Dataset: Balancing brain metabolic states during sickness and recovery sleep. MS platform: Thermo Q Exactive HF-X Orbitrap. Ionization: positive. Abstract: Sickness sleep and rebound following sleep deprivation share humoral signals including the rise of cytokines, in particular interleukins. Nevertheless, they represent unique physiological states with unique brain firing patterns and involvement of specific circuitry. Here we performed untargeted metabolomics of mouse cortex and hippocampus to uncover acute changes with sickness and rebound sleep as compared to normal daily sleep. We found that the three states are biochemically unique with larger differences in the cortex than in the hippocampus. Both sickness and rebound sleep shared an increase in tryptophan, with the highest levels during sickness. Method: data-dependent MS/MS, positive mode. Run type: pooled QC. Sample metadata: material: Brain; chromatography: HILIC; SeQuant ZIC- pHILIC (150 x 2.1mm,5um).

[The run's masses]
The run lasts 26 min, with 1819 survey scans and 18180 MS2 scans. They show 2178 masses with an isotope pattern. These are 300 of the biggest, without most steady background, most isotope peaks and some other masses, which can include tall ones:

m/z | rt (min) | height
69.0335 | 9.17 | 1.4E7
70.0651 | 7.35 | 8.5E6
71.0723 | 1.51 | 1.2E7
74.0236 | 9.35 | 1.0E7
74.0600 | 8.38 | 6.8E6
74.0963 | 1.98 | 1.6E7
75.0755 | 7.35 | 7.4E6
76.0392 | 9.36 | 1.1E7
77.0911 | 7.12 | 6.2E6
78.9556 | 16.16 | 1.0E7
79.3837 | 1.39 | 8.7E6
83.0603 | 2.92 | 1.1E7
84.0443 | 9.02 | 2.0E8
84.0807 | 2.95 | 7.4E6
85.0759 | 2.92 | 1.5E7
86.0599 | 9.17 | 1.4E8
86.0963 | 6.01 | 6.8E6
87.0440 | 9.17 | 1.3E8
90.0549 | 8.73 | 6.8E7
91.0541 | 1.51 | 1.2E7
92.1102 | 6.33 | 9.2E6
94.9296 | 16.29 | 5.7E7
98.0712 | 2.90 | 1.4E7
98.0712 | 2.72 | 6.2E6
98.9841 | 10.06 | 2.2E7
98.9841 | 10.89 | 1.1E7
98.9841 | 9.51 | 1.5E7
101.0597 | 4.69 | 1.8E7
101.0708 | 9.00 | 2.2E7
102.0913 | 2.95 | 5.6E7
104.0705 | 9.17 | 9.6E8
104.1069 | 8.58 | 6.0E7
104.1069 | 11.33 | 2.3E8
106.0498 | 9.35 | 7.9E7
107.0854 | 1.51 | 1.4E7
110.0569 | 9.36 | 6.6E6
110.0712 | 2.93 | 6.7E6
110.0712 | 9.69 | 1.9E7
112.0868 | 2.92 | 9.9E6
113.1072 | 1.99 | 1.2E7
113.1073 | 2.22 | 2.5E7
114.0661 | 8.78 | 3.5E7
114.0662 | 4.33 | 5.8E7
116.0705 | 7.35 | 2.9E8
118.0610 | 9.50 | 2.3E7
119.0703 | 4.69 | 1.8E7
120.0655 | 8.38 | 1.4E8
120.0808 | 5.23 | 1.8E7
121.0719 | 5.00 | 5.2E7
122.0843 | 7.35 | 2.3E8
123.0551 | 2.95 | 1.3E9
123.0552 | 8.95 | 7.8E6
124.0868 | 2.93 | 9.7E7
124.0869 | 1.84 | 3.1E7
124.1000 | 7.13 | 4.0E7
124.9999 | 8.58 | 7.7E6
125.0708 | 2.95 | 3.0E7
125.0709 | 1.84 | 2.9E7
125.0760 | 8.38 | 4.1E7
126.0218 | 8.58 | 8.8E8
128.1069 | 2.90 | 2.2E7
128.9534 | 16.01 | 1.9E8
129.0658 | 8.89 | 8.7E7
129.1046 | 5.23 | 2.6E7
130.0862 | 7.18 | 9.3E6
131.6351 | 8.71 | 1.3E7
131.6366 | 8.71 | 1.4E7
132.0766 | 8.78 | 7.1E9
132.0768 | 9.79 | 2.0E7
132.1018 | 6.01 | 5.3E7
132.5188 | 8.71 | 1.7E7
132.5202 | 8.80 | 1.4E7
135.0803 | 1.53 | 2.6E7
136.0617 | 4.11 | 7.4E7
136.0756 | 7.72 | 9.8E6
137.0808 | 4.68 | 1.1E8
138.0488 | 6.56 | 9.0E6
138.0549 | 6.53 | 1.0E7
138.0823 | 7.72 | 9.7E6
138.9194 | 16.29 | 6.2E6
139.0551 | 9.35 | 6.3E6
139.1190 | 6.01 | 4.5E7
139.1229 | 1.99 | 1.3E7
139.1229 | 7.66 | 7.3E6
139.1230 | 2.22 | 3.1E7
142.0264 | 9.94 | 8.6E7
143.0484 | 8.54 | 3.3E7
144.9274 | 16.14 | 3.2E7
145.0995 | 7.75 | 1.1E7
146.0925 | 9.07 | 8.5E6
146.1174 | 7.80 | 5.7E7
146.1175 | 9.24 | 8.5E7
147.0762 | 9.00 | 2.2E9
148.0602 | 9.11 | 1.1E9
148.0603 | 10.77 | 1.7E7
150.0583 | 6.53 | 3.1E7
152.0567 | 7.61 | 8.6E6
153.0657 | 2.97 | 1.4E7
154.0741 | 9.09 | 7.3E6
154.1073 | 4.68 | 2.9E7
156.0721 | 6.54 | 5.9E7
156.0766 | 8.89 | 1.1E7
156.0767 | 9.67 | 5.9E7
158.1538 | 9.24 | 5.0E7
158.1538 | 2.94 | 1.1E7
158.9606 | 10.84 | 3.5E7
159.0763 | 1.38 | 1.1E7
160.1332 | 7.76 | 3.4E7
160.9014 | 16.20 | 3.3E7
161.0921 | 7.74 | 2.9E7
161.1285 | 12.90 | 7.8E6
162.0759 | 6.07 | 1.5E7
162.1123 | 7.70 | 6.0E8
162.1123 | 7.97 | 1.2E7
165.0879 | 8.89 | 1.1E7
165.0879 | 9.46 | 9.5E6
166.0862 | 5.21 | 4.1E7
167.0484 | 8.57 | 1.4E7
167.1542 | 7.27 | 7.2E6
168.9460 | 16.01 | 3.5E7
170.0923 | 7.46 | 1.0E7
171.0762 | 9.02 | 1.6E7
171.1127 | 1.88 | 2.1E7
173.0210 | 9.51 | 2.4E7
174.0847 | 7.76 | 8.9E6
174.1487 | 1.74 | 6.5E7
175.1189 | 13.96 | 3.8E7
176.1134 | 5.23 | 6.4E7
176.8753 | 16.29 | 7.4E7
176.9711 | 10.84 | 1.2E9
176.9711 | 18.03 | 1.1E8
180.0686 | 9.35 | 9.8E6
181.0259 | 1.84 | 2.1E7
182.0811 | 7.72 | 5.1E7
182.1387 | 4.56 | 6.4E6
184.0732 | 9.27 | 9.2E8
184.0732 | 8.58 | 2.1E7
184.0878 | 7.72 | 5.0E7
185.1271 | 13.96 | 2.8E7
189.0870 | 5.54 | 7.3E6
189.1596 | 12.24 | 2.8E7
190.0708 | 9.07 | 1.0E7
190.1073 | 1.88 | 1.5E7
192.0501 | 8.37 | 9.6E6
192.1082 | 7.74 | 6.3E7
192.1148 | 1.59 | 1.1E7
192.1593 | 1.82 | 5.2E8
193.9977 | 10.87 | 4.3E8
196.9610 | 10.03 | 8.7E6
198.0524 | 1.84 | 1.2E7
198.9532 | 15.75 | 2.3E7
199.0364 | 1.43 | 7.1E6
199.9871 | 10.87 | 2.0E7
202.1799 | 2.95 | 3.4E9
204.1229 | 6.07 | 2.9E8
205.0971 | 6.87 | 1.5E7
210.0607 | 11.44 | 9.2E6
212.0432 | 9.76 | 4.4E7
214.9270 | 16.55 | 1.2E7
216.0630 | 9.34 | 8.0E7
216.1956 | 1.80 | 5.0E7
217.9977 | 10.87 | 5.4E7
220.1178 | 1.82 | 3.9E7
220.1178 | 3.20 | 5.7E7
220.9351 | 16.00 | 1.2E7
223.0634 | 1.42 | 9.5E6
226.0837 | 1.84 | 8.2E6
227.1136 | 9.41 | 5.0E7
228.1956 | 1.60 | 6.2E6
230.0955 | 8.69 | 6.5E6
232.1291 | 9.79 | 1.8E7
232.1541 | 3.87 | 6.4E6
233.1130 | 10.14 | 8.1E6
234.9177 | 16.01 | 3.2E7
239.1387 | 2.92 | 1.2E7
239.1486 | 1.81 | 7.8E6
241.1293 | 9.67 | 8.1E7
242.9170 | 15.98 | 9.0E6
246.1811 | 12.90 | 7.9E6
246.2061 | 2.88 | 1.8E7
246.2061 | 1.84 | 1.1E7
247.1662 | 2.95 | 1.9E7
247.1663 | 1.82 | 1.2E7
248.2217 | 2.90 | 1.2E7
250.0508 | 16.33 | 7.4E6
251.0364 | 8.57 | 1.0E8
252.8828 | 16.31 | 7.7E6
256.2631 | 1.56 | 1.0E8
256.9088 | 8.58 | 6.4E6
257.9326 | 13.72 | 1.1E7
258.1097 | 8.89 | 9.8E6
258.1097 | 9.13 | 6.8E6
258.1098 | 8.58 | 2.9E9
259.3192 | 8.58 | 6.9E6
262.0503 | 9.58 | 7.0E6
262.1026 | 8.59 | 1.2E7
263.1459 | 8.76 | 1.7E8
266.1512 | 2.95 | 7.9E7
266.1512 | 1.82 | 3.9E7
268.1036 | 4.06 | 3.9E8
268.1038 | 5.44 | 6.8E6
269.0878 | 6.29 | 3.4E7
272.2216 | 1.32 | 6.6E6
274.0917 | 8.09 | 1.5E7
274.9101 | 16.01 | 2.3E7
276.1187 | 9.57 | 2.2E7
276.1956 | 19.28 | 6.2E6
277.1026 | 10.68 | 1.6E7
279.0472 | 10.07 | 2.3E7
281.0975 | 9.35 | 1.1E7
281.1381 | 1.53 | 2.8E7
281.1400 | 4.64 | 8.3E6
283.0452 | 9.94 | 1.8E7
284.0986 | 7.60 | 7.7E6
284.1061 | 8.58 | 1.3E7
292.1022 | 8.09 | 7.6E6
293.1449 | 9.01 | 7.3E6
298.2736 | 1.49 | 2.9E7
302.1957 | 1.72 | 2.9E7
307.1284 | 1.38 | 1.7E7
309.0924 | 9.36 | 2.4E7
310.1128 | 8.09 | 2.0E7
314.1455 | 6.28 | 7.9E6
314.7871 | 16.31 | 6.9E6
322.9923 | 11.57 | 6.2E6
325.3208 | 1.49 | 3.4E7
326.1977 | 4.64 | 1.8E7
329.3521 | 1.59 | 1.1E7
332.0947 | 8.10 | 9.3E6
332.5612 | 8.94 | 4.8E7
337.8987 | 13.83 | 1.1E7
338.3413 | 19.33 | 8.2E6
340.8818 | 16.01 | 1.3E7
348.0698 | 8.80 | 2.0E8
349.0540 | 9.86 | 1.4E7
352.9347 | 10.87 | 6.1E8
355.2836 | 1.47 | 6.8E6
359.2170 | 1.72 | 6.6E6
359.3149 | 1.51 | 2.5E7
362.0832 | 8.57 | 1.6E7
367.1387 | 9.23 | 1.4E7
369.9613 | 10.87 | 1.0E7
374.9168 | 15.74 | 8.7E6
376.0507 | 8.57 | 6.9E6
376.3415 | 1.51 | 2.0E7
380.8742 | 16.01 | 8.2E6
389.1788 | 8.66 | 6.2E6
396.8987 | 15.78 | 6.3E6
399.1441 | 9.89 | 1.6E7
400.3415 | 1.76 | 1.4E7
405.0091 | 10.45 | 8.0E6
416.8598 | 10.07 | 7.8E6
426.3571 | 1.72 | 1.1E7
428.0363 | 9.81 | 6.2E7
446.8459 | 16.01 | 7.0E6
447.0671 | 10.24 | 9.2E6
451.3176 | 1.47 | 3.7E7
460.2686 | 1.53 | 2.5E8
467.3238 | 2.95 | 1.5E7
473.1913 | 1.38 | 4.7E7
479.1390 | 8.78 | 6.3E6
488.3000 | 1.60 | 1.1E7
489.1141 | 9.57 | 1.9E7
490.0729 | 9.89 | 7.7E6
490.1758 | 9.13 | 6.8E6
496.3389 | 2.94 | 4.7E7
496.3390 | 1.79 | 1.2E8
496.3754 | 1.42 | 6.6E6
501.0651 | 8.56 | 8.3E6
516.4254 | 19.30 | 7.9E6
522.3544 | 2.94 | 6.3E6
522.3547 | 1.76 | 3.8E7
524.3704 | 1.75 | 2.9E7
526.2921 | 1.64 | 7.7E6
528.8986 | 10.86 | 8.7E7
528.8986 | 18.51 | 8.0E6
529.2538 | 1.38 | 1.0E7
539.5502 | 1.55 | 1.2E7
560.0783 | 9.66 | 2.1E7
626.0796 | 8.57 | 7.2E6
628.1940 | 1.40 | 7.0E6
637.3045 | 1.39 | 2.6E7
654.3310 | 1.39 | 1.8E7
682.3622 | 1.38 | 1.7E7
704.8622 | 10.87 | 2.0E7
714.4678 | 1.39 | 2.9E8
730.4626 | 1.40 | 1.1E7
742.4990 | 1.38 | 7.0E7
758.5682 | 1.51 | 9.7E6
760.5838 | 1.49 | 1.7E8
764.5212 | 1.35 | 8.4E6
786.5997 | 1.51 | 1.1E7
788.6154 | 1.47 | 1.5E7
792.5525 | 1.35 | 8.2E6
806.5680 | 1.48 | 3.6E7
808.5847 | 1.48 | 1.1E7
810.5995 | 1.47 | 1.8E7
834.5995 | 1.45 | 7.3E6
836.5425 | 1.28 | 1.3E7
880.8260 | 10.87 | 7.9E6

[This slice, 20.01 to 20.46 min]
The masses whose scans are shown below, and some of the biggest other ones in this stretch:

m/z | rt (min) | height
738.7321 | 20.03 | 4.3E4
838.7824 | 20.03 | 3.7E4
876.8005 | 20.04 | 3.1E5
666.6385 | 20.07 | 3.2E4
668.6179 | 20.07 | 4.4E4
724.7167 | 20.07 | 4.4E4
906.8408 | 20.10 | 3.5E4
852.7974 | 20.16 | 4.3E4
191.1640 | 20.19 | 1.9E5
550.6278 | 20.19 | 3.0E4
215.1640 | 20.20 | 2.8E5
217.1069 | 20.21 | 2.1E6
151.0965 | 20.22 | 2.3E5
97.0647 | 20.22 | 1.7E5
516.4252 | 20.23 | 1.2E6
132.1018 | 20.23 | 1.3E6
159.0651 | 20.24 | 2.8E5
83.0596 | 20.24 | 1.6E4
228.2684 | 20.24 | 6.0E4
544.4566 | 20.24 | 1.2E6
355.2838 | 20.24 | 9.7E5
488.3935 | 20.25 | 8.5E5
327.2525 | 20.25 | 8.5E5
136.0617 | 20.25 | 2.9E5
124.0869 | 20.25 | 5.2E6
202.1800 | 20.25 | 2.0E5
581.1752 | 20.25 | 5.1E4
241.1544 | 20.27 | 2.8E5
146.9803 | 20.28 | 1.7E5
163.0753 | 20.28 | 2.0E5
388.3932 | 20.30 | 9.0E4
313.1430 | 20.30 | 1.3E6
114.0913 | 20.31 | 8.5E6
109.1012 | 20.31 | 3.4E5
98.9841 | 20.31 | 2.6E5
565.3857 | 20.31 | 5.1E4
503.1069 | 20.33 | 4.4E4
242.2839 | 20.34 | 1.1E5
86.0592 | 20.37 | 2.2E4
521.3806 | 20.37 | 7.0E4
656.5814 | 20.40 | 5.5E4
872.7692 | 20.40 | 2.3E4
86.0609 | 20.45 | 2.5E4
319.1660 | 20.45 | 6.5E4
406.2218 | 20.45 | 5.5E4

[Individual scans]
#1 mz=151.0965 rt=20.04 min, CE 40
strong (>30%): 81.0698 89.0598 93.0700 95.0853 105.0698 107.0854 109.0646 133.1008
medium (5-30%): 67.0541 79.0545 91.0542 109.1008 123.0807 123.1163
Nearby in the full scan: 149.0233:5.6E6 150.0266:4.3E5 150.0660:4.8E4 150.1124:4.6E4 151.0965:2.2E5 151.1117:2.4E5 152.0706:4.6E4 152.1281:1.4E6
C6H15O4+; most likely C6H14O4 as [M+H]+. No structure assigned. Some main peaks are unassigned, so the spectrum may be mixed. The spectrum may be mixed.

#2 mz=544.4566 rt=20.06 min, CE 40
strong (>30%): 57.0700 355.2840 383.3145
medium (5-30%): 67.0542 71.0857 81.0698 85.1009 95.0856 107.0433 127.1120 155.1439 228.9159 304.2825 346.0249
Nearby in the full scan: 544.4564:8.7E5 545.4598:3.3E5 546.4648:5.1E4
C31H62NO6+; most likely C31H58O6 as [M+NH4]+. No structure assigned. Estimated probability 0.97. Likely class: Glycerolipids.
Annotated peaks:
- 57.0700: C4H9+
- 67.0542: C5H7+
- 71.0857: C5H11+
- 81.0698: C6H9+
- 85.1009: C6H13+
- 95.0856: C7H11+
- 127.1120: C8H15O+
- 355.2840: C21H39O4+
- 383.3145: C23H43O4+

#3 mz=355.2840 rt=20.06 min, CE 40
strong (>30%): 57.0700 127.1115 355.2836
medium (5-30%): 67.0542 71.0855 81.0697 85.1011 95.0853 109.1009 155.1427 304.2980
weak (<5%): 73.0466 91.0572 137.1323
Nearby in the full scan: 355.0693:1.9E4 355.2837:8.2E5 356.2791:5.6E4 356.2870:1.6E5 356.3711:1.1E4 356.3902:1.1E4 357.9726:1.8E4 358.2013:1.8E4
The ion is C21H39O4+. May be an in-source fragment. Estimated probability 0.98.
Annotated peaks:
- 57.0700: C4H9+
- 67.0542: C5H7+
- 71.0855: C5H11+
- 81.0697: C6H9+
- 85.1011: C6H13+
- 95.0853: C7H11+
- 109.1009: C8H13+
- 127.1115: C8H15O+
- 155.1427: C10H19O+
- 355.2836: precursor

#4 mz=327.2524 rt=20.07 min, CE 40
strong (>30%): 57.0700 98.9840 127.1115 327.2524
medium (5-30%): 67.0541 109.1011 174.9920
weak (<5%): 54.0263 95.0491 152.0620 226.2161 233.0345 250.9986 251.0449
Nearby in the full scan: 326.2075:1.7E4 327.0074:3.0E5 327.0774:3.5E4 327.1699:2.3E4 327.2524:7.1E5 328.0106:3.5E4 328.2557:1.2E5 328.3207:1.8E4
The ion is C19H35O4+. May be an in-source fragment. Estimated probability 0.98.
Annotated peaks:
- 57.0700: C4H9+
- 67.0541: C5H7+
- 109.1011: C8H13+
- 127.1115: C8H15O+
- 327.2524: precursor

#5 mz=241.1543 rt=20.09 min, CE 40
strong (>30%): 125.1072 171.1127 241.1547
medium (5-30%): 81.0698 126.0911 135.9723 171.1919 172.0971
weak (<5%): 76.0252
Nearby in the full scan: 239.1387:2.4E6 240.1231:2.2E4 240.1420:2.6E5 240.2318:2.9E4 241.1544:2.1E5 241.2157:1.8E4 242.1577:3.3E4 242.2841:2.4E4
The ion is C12H21N2O3+. Estimated probability 0.91.
Annotated peaks:
- 81.0698: C6H9+
- 125.1072: C7H13N2+
- 126.0911: C7H12NO+
- 171.1127: C8H15N2O2+
- 172.0971: C8H14NO3+
- 241.1547: precursor

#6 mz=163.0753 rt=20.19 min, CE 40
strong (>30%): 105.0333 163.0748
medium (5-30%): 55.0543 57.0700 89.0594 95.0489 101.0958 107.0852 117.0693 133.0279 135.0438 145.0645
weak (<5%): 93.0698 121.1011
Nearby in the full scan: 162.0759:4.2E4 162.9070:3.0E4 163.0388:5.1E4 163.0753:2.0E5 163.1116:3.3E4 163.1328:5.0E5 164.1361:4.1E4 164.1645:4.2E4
The ion is C10H11O2+. Estimated probability 1.00.
Ranked candidates for C10H10O2 [M+H]+:
- Benzoylacetone, CC(=O)CC(=O)c1ccccc1, p=0.18
- something else, p=0.82
Annotated peaks:
- 55.0543: C4H7+
- 93.0698: C7H9+
- 95.0489: C6H7O+
- 105.0333: C7H5O+
- 107.0852: C8H11+
- 117.0693: C9H9+
- 133.0279: C8H5O2+
- 135.0438: C8H7O2+
- 145.0645: C10H9O+
- 163.0748: precursor

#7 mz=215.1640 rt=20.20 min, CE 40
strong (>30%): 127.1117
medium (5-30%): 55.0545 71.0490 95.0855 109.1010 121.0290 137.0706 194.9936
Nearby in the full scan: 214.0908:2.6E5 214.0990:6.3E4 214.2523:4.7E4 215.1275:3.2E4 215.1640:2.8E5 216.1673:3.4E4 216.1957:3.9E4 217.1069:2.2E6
The ion is C12H23O3+. Estimated probability 0.96.
Annotated peaks:
- 55.0545: C4H7+
- 71.0490: C4H7O+
- 95.0855: C7H11+
- 109.1010: C8H13+
- 127.1117: C8H15O+

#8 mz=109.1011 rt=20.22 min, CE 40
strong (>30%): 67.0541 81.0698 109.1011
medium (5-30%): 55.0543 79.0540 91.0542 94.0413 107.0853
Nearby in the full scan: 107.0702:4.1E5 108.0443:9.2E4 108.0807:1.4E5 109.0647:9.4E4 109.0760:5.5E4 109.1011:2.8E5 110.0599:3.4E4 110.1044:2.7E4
The ion is C8H13+. Estimated probability 1.00.
Annotated peaks:
- 55.0543: C4H7+
- 67.0541: C5H7+
- 79.0540: C6H7+
- 81.0698: C6H9+
- 109.1011: precursor

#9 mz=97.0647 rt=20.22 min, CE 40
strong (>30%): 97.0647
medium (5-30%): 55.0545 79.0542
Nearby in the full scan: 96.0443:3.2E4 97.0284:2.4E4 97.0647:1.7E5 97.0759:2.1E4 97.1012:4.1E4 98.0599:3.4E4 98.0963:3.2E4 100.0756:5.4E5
The ion is C6H9O+. Another ion of the same compound would help confirm this. Estimated probability 0.96.
Annotated peaks:
- 55.0545: C4H7+
- 79.0542: C6H7+
- 97.0647: precursor

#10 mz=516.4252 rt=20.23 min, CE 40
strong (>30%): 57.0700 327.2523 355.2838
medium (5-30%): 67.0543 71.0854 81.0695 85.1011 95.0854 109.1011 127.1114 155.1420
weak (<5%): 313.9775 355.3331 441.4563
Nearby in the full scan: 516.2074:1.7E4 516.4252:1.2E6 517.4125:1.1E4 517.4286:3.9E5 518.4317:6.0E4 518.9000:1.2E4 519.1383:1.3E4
C29H58NO6+; most likely C29H54O6 as [M+NH4]+. No structure assigned. Estimated probability 0.98. Likely class: Glycerolipids.
Annotated peaks:
- 57.0700: C4H9+
- 67.0543: C5H7+
- 71.0854: C5H11+
- 81.0695: C6H9+
- 85.1011: C6H13+
- 95.0854: C7H11+
- 109.1011: C8H13+
- 127.1114: C8H15O+
- 155.1420: C10H19O+
- 327.2523: C19H35O4+
- 355.2838: C21H39O4+

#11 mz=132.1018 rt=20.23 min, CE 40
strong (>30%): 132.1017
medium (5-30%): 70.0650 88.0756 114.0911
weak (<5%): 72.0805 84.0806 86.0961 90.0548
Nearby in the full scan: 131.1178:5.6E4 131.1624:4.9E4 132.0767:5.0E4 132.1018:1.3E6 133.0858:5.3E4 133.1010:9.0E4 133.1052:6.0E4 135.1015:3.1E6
Tentative: 4-(2-Hydroxyethyl)morpholine (C6H13NO2, [M+H]+), N1(CCO)CCOCC1, or a close isomer.
Annotated peaks:
- 70.0650: C4H8N+
- 84.0806: C5H10N+
- 86.0961: C5H12N+
- 88.0756: C4H10NO+
- 114.0911: C6H12NO+
- 132.1017: precursor

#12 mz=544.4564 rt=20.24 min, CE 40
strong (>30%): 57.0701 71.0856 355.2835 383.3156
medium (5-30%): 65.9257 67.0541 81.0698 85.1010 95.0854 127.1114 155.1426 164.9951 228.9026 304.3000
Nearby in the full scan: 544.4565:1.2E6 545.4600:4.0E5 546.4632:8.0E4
C31H62NO6+; most likely C31H58O6 as [M+NH4]+. No structure assigned. Estimated probability 0.98.
Annotated peaks:
- 57.0701: C4H9+
- 67.0541: C5H7+
- 71.0856: C5H11+
- 81.0698: C6H9+
- 85.1010: C6H13+
- 95.0854: C7H11+
- 127.1114: C8H15O+
- 155.1426: C10H19O+
- 355.2835: C21H39O4+
- 383.3156: C23H43O4+

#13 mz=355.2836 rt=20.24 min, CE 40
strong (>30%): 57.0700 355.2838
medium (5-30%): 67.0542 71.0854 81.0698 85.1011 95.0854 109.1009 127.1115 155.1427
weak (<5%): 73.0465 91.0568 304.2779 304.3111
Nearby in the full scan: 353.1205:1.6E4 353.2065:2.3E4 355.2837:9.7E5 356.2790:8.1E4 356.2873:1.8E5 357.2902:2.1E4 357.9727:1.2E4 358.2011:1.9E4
The ion is C21H39O4+. May be an in-source fragment. Estimated probability 0.98.
Annotated peaks:
- 57.0700: C4H9+
- 67.0542: C5H7+
- 71.0854: C5H11+
- 81.0698: C6H9+
- 85.1011: C6H13+
- 95.0854: C7H11+
- 109.1009: C8H13+
- 127.1115: C8H15O+
- 155.1427: C10H19O+
- 355.2838: precursor

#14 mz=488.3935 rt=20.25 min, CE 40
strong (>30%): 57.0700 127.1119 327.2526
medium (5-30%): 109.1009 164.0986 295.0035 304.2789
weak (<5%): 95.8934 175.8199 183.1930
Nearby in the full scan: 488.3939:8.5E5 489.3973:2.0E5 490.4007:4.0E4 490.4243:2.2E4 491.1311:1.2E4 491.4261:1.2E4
Best ion formula, uncertain: C27H54NO6+.
Annotated peaks:
- 57.0700: C4H9+
- 109.1009: C8H13+
- 127.1119: C8H15O+
- 327.2526: C19H35O4+

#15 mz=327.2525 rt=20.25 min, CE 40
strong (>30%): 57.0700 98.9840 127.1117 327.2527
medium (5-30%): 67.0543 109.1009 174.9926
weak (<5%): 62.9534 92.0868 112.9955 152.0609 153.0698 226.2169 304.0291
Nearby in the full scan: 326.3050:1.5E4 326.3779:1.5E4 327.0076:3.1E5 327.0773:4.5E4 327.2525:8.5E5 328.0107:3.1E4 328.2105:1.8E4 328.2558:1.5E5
The ion is C19H35O4+. May be an in-source fragment. Estimated probability 0.98.
Annotated peaks:
- 57.0700: C4H9+
- 67.0543: C5H7+
- 109.1009: C8H13+
- 127.1117: C8H15O+
- 327.2527: precursor

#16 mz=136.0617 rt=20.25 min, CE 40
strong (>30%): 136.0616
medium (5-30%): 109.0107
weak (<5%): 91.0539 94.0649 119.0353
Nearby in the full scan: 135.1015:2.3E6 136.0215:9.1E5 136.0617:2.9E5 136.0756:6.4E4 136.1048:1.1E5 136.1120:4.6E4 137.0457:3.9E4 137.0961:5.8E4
Best ion formula, uncertain: C5H6N5+. The spectrum may be mixed.

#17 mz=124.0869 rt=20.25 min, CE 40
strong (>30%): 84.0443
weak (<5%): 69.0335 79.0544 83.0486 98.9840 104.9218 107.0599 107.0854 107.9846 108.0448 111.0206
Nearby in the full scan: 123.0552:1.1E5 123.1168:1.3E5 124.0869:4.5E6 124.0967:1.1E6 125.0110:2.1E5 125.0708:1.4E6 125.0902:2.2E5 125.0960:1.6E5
Best ion formula, uncertain: C6H10N3+. Some main peaks are unassigned, so the spectrum may be mixed.

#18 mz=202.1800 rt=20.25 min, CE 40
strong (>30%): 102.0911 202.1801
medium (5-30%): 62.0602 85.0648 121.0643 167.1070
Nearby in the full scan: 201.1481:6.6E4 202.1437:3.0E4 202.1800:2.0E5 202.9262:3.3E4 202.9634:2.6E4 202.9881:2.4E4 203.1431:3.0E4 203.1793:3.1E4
Tentatively 4-Hydroxy-1-(2-hydroxyethyl)-2,2,6,6-tetramethylpiperidine, CC1(C)CC(O)CC(C)(C)N1CCO (C11H23NO2, [M+H]+). Estimated probability 0.68.
Ranked candidates for C11H23NO2 [M+H]+:
- 4-Hydroxy-1-(2-hydroxyethyl)-2,2,6,6-tetramethylpiperidine, CC1(C)CC(O)CC(C)(C)N1CCO, p=0.68
- something else, p=0.32
Annotated peaks:
- 62.0602: C2H8NO+
- 85.0648: C5H9O+
- 102.0911: C5H12NO+
- 202.1801: precursor

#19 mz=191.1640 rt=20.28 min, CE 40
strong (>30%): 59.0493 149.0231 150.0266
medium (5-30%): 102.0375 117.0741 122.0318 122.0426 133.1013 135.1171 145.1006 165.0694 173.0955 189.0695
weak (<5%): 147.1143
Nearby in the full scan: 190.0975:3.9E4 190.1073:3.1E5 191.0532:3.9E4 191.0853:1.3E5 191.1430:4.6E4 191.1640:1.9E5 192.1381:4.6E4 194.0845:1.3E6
Best ion formula, uncertain: C10H23O3+. This spectrum alone may not be enough to confirm it. The spectrum may be mixed.

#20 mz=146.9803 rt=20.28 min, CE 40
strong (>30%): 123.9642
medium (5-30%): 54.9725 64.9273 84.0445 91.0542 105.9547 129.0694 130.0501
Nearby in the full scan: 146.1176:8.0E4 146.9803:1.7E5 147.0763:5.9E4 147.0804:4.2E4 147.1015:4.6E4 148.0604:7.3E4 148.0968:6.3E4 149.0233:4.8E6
No confident formula. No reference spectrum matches. The spectrum may be mixed.

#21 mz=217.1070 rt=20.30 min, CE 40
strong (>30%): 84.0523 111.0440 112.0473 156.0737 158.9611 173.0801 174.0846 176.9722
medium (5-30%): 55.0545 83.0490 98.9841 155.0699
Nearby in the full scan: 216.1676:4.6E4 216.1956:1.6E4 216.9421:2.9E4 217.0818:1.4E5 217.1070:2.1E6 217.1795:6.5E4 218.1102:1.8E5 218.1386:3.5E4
The ion is C10H17O5+. Another ion of the same compound would help confirm this. Some main peaks are unassigned, so the spectrum may be mixed.

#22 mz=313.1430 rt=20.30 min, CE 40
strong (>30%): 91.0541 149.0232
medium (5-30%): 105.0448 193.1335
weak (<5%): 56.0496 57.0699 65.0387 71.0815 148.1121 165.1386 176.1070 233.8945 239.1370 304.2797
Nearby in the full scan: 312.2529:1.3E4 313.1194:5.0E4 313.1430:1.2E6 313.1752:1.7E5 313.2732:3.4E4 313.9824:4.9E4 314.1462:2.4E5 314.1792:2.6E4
By mass alone: 105.0448 C6H5N2+, 91.0541 C7H7+. Commonly read as 91.0541 (benzyl or tropylium), though other structures fit. No confident formula. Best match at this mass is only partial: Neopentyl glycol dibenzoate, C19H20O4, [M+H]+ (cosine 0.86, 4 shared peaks).

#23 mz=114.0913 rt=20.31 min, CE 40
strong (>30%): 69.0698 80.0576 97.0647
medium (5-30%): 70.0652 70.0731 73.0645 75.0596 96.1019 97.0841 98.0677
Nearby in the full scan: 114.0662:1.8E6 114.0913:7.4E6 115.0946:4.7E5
C6H12NO+; most likely C6H11NO as [M+H]+. No structure assigned. Estimated probability 0.86.
Annotated peaks:
- 69.0698: C5H9+
- 70.0652: C4H8N+
- 73.0645: C4H9O+
- 97.0647: C6H9O+

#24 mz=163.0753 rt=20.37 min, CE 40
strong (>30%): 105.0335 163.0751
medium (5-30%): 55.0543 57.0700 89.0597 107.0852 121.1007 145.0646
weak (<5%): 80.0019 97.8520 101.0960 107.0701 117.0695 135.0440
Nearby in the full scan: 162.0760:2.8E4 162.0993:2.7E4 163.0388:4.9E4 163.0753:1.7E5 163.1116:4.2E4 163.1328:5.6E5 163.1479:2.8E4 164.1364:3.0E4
The ion is C10H11O2+. Estimated probability 1.00.
Ranked candidates for C10H10O2 [M+H]+:
- Benzoylacetone, CC(=O)CC(=O)c1ccccc1, p=0.18
- something else, p=0.82
Annotated peaks:
- 55.0543: C4H7+
- 105.0335: C7H5O+
- 107.0852: C8H11+
- 117.0695: C9H9+
- 145.0646: C10H9O+
- 163.0751: precursor

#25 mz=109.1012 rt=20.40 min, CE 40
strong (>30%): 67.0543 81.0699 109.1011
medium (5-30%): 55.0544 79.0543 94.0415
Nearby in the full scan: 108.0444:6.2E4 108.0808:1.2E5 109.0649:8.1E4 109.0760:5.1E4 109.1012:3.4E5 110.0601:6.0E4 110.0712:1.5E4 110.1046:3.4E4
The ion is C8H13+. Estimated probability 1.00.
Annotated peaks:
- 55.0544: C4H7+
- 67.0543: C5H7+
- 79.0543: C6H7+
- 81.0699: C6H9+
- 109.1011: precursor

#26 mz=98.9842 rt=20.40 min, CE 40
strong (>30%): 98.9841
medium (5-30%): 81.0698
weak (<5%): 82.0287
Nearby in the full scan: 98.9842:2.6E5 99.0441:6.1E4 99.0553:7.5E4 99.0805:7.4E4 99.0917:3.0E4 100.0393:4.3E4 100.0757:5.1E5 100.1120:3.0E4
Best ion formula, uncertain: C2H4KO2+. May be an in-source fragment. The spectrum may be mixed.

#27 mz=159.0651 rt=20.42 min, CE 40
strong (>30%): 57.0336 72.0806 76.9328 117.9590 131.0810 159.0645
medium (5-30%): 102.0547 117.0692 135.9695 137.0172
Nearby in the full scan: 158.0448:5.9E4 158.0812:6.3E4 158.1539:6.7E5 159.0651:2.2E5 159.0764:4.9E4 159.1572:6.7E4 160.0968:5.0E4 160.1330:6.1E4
Best ion formula, uncertain: C7H11O4+. May be an in-source fragment. Some main peaks are unassigned, so the spectrum may be mixed. The spectrum may be mixed.

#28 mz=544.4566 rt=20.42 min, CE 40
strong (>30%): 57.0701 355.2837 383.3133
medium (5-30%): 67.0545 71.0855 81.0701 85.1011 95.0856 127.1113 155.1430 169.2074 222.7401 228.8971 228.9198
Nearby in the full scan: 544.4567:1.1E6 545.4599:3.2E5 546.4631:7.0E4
C31H62NO6+; most likely C31H58O6 as [M+NH4]+. No structure assigned. Estimated probability 0.97. Likely class: Glycerolipids.
Annotated peaks:
- 57.0701: C4H9+
- 67.0545: C5H7+
- 71.0855: C5H11+
- 81.0701: C6H9+
- 85.1011: C6H13+
- 95.0856: C7H11+
- 127.1113: C8H15O+
- 155.1430: C10H19O+
- 355.2837: C21H39O4+

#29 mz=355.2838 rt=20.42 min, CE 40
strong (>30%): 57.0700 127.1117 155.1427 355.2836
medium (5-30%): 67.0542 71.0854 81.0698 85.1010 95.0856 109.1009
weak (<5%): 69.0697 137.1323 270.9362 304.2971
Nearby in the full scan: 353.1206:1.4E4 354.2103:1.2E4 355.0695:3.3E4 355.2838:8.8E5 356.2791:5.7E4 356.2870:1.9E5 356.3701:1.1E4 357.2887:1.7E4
The ion is C21H39O4+. Estimated probability 1.00. Likely class: Glycerolipids. May be an in-source fragment.
Annotated peaks:
- 57.0700: C4H9+
- 67.0542: C5H7+
- 71.0854: C5H11+
- 81.0698: C6H9+
- 85.1010: C6H13+
- 95.0856: C7H11+
- 109.1009: C8H13+
- 127.1117: C8H15O+
- 137.1323: C10H17+
- 155.1427: C10H19O+
- 355.2836: precursor

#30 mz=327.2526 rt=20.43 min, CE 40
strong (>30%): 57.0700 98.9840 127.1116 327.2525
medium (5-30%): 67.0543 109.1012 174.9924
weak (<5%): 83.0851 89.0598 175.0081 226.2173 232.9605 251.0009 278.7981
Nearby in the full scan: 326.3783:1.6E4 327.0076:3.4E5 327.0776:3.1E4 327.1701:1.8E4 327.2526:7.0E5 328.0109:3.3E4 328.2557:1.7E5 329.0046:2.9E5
The ion is C19H35O4+. May be an in-source fragment. Estimated probability 0.98.
Annotated peaks:
- 57.0700: C4H9+
- 67.0543: C5H7+
- 109.1012: C8H13+
- 127.1116: C8H15O+
- 327.2525: precursor

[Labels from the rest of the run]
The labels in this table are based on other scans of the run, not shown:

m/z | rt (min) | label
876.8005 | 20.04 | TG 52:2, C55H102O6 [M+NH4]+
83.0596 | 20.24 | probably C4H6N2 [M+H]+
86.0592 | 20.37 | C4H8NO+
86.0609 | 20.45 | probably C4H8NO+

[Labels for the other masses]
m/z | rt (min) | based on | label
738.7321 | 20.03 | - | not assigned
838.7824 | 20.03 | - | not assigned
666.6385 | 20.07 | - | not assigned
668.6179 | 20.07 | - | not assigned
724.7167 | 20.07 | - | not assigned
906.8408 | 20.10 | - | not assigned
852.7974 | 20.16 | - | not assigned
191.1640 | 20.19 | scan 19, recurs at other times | tentatively C10H23O3+ (the spectrum may be mixed) (perhaps background, or a peak's tail)
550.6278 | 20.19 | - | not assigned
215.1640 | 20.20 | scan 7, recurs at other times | C12H23O3+ (perhaps background, or a peak's tail)
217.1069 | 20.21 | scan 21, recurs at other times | probably C10H17O5+ (the spectrum may be mixed) (perhaps background, or a peak's tail)
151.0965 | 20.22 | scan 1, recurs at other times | probably C6H14O4 [M+H]+ (the spectrum may be mixed) (perhaps background, or a peak's tail)
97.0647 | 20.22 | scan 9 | probably C6H9O+
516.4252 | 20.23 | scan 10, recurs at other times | probably C29H54O6 [M+NH4]+ (perhaps background, or a peak's tail)
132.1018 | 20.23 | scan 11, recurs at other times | tentatively 4-(2-Hydroxyethyl)morpholine or an isomer, C6H13NO2 [M+H]+, usually a lab contaminant (perhaps background, or a peak's tail)
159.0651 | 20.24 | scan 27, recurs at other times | tentatively C7H11O4+ (the spectrum may be mixed) (perhaps background, or a peak's tail)
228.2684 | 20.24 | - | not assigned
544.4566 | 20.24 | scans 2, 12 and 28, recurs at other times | probably C31H58O6 [M+NH4]+ (perhaps background, or a peak's tail)
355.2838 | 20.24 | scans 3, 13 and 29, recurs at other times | C21H39O4+ (perhaps background, or a peak's tail)
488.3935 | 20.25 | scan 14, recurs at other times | tentatively C27H54NO6+ (perhaps background, or a peak's tail)
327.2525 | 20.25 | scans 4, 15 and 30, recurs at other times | probably C19H35O4+ (perhaps background, or a peak's tail)
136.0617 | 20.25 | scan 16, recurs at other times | tentatively C5H6N5+ (the spectrum may be mixed) (perhaps background, or a peak's tail)
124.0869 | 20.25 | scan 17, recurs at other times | tentatively C6H10N3+ (the spectrum may be mixed) (perhaps background, or a peak's tail)
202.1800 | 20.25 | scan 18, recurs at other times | tentatively 4-Hydroxy-1-(2-hydroxyethyl)-2,2,6,6-tetramethylpiperidine, C11H23NO2 [M+H]+, usually a lab contaminant (perhaps background, or a peak's tail)
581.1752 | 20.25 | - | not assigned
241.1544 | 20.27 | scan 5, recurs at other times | C12H21N2O3+ (perhaps background, or a peak's tail)
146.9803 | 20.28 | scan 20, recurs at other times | not assigned (perhaps background, or a peak's tail)
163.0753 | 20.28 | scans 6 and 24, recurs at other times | C10H11O2+ (perhaps background, or a peak's tail)
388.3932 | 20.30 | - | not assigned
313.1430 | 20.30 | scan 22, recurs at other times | not assigned (perhaps background, or a peak's tail)
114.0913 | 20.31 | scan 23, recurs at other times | probably C6H11NO [M+H]+ (perhaps background, or a peak's tail)
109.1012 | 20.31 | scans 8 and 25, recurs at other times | C8H13+ (perhaps background, or a peak's tail)
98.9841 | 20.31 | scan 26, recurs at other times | tentatively C2H4KO2+ (the spectrum may be mixed) (perhaps background, or a peak's tail)
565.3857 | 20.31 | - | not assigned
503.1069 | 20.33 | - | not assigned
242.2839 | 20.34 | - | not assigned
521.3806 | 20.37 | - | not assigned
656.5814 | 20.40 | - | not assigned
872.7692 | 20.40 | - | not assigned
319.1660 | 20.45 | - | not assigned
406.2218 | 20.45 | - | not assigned